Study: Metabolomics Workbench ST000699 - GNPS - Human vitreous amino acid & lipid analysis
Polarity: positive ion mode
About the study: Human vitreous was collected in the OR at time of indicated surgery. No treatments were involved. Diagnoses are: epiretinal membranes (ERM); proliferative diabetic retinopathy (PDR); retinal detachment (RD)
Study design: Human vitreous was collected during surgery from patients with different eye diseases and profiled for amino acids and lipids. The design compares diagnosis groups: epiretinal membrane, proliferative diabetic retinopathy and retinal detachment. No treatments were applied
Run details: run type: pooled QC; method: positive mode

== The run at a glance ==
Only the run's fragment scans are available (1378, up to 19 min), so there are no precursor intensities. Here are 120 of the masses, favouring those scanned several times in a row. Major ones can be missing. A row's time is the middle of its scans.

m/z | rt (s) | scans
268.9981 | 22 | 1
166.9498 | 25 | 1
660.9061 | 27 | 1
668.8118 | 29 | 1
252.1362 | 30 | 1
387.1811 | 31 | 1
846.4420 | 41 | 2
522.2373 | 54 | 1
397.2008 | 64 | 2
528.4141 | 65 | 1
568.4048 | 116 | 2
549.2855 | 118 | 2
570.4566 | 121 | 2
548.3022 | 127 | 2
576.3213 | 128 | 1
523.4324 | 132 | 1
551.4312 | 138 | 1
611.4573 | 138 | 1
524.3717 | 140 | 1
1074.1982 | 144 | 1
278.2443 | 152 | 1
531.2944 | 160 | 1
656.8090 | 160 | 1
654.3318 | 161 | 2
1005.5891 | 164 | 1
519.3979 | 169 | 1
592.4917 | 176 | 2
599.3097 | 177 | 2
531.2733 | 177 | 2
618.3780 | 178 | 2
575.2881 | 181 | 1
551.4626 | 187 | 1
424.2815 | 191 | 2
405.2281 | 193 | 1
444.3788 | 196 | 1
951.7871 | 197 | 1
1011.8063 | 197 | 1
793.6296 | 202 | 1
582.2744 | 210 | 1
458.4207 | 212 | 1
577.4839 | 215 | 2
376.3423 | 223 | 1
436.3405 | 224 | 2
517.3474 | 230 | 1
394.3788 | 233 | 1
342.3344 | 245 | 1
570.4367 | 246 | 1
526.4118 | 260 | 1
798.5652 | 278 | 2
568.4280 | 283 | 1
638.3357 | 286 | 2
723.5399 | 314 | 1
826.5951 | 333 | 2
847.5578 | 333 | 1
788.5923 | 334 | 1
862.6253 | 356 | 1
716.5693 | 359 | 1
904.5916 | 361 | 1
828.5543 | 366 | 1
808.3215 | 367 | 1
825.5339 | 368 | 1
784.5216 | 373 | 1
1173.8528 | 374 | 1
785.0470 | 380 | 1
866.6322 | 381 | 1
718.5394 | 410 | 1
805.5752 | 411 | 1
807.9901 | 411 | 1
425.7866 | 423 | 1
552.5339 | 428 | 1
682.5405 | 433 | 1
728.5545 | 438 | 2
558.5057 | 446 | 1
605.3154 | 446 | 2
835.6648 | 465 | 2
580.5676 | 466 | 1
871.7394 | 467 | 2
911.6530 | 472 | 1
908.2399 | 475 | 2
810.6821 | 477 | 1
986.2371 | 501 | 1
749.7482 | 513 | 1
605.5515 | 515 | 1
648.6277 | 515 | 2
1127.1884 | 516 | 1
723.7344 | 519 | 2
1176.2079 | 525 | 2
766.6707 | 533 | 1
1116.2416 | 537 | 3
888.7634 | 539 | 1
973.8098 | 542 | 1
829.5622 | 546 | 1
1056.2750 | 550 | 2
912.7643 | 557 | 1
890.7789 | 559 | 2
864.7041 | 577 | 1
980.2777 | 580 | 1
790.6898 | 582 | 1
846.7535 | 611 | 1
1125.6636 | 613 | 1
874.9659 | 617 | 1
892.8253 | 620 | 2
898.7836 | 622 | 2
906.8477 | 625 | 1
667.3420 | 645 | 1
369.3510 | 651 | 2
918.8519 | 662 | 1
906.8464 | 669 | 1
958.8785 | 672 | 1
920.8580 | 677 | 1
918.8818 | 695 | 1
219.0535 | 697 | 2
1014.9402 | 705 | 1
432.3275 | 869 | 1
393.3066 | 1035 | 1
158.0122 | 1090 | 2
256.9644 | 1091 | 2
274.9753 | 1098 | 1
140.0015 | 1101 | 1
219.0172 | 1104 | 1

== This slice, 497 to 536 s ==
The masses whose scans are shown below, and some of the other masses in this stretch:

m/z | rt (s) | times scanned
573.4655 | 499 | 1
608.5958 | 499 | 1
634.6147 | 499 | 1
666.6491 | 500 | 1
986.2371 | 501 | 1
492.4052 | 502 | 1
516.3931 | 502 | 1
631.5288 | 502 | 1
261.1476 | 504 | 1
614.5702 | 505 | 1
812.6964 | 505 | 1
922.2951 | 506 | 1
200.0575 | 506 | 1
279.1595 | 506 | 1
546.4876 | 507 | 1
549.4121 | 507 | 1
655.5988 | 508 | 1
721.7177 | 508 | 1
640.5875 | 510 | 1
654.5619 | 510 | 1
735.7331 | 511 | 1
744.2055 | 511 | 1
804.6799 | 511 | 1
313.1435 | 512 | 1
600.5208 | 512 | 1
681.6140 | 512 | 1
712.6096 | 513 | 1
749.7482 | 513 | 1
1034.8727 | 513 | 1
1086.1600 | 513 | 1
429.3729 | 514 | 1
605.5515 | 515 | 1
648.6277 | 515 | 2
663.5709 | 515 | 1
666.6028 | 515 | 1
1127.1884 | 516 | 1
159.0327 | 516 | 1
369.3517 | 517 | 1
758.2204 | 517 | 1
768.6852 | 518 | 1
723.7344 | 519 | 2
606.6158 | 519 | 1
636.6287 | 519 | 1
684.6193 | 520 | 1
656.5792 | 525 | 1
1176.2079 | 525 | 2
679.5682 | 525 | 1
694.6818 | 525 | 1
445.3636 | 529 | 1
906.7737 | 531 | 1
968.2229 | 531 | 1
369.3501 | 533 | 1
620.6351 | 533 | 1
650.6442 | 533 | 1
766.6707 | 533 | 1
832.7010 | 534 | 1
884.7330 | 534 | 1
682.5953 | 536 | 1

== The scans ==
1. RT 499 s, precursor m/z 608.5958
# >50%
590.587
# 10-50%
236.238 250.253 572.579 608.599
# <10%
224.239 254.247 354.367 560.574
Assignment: A weak lead: Cer 39:1;O2, C39H77NO3, [M+H]+.
Peaks: 608.599 = precursor | 590.587 = C39H76NO2+ (H2O lost) | 572.579 = C39H74NO+ (2 H2O lost) | 254.247 = C16H32NO+ | 250.253 = C17H32N+ | 236.238 = C16H30N+

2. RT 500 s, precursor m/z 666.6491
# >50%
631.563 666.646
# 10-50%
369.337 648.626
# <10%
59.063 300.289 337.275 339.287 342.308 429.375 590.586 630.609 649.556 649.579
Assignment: Reads as inorganic or metal-containing ion. A better scan would help confirm this.

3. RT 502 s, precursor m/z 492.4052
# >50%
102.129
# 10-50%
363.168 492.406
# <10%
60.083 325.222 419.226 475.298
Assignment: Ion formula probably C30H54NO4+. A better scan would help confirm this.
Peaks: 492.406 = precursor | 102.129 = C6H16N+

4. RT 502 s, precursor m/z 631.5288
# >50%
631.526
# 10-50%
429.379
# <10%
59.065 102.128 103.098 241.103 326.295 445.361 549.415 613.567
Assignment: Ion formula probably C38H72NaO5+. This ion alone may not settle the call.

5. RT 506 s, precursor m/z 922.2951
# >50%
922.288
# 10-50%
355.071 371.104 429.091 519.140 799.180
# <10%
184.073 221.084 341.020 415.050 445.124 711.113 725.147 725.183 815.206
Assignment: Reads as siloxane background ion. A better scan would help confirm this.

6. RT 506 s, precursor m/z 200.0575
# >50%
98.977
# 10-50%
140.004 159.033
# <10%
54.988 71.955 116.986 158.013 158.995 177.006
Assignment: Reads as calcium adduct ion (CaC7H14NO3+).

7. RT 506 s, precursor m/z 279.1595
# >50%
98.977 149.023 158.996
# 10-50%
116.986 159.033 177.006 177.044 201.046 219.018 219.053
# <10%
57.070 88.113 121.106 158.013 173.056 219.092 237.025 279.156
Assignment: Reads as calcium adduct ion (CaC10H27N2O4+).

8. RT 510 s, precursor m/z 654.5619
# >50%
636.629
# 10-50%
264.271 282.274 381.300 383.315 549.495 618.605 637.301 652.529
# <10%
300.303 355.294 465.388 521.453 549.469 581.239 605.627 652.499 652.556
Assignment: Ion formula probably C39H76NO6+. A better scan would help confirm this.

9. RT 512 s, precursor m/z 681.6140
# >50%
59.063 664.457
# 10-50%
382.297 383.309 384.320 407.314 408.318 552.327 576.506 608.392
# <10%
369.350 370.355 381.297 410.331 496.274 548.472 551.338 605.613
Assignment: Composition C41H81N2O5+; not identified further. This ion alone may not settle the call.

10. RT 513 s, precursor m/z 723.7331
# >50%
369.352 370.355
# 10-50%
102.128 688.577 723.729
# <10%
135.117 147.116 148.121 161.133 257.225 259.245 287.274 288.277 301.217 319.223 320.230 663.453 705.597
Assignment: Small ions: 161.133 C12H17+, 102.128 C6H16N+. Candidate ion formulas, none certain: C46H95N2O3+ 0.47.

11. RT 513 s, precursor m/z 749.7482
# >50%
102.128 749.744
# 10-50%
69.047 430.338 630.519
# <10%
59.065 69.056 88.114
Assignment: Small ions: 102.128 C6H16N+. Candidate ion formulas, none certain: C48H97N2O3+ 0.19.

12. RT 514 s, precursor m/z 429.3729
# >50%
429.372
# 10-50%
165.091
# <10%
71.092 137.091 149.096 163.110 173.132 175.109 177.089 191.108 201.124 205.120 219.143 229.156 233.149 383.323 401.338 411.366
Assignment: Composition C29H49O2+; not identified further. A better scan would help confirm this.
Peaks: 429.372 = precursor | 191.108 = C12H15O2+ | 173.132 = C13H17+ | 165.091 = C10H13O2+ | 149.096 = C10H13O+

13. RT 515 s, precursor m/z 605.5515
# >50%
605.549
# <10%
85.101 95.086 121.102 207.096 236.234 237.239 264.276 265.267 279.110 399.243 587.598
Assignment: Ion formula probably C39H73O4+.

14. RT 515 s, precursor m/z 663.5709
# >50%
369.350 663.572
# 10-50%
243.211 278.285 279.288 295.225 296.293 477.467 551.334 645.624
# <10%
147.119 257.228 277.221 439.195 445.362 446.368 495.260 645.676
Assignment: Ion C45H75O3+, likely [M+H]+ of C45H74O3; structure open. Class: Steroids and steroid derivatives.
Peaks: 663.572 = precursor | 477.467 = C32H61O2+ | 369.350 = C27H45+ | 295.225 = C18H31O3+ | 257.228 = C19H29+ | 243.211 = C18H27+

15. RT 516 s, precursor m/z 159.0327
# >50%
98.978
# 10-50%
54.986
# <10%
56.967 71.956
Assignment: Reads as inorganic or metal-containing ion.

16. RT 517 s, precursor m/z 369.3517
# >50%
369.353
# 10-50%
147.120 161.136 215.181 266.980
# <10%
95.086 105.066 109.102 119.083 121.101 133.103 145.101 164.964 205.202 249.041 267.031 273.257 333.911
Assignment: Composition C27H45+; not identified further. A better scan would help confirm this.

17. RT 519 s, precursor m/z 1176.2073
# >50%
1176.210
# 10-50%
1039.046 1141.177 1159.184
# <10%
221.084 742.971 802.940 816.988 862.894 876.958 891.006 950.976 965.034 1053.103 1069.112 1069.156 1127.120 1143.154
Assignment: Neutral losses: NH3 to 1159.184, H2O + NH3 to 1141.177.

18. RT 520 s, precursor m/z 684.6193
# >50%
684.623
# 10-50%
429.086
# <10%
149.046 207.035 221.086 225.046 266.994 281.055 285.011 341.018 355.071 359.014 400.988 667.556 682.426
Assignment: Reads as siloxane background ion.

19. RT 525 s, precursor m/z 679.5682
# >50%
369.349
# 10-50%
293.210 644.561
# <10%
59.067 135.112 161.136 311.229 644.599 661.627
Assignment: Ion formula probably C45H75O4+. This ion alone may not settle the call.

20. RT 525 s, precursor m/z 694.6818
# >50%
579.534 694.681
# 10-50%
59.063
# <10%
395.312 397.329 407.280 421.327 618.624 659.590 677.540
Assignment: Reads as inorganic or metal-containing ion.

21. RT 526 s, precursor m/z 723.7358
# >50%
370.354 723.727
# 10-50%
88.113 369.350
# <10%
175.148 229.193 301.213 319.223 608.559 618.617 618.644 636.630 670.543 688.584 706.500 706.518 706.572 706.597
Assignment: Small ions: 88.113 C5H14N+. Candidate ion formulas, none certain: C46H95N2O3+ 0.30.

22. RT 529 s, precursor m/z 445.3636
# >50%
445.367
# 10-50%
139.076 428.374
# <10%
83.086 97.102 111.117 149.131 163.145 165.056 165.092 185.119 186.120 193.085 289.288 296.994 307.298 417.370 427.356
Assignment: Ion formula probably C29H49O3+. A better scan would help confirm this.
Peaks: 445.367 = precursor | 427.356 = C29H47O2+ (H2O lost) | 307.298 = C21H39O+ | 289.288 = C21H37+ | 193.085 = C11H13O3+ | 165.092 = C10H13O2+ | 165.056 = C9H9O3+ | 139.076 = C8H11O2+ | 111.117 = C8H15+ | 97.102 = C7H13+ | 83.086 = C6H11+

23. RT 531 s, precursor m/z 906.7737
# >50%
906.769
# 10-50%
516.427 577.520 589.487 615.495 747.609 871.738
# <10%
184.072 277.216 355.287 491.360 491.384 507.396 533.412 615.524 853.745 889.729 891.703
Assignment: Neutral losses: H2O + NH3 to 871.738. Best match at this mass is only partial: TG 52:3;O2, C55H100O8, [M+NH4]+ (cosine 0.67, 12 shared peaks).

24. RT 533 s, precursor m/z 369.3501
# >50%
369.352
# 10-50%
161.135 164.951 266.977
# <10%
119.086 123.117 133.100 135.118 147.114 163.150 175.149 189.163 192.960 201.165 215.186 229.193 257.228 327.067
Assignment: Ion formula probably C27H45+. May be an in-source fragment.

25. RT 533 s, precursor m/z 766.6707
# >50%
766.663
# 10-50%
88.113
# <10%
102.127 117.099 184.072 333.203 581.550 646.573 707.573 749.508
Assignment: Small ions: 102.127 C6H16N+, 88.113 C5H14N+.

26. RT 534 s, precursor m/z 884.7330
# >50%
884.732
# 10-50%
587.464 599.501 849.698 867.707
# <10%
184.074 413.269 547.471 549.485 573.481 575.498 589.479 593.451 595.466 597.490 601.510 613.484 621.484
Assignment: Ion formula probably C55H98NO7+.
Peaks: 884.732 = precursor | 867.707 = C55H95O7+ (NH3 lost) | 849.698 = C55H93O6+ (H2O + NH3 lost) | 613.484 = C39H65O5+ | 599.501 = C39H67O4+ | 597.490 = C39H65O4+ | 587.464 = C37H63O5+ | 547.471 = C35H63O4+ | 413.269 = C26H37O4+

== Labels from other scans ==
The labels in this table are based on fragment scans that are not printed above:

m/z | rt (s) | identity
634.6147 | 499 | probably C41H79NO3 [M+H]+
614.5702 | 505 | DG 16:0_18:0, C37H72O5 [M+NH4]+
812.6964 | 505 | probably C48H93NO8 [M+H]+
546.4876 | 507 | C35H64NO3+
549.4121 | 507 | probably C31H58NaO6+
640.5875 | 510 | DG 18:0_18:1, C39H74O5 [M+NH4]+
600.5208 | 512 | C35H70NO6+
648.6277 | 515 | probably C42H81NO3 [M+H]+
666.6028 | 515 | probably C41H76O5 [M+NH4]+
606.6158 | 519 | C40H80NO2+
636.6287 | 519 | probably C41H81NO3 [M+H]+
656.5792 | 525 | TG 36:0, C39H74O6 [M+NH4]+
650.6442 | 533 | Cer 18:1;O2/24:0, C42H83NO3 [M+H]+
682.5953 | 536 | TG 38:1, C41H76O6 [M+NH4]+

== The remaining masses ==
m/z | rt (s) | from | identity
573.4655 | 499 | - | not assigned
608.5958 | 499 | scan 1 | tentatively Cer 39:1;O2, C39H77NO3 [M+H]+
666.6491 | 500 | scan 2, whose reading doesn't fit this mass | not assigned
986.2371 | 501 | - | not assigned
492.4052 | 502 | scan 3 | tentatively C30H54NO4+
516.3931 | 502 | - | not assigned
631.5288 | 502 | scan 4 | tentatively C38H72NaO5+
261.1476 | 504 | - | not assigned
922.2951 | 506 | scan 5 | probably a siloxane background ion
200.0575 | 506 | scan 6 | probably a calcium adduct ion
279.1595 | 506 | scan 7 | probably a calcium adduct ion
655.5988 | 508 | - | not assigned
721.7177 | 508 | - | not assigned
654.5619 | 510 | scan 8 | tentatively C39H76NO6+
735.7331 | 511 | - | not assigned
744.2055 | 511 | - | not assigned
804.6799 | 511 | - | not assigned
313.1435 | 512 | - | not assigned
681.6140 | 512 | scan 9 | probably C41H81N2O5+
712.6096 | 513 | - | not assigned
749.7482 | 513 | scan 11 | not assigned
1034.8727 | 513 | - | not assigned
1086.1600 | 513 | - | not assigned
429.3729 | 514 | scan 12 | probably C29H49O2+
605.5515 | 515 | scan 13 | tentatively C39H73O4+
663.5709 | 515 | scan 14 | probably C45H74O3 [M+H]+
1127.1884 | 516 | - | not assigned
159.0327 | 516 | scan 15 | probably an inorganic or metal-containing ion
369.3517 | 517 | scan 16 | probably C27H45+
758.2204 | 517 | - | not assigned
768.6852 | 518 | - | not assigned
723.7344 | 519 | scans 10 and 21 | not assigned
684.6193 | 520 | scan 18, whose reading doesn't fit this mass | not assigned
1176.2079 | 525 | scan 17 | not assigned
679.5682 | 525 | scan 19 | tentatively C45H75O4+
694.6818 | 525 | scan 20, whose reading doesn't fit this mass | not assigned
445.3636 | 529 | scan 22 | tentatively C29H49O3+
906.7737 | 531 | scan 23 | not assigned
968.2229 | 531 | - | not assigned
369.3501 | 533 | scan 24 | tentatively C27H45+
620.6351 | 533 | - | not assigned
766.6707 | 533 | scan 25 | not assigned
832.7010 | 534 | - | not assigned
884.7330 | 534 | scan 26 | tentatively C55H98NO7+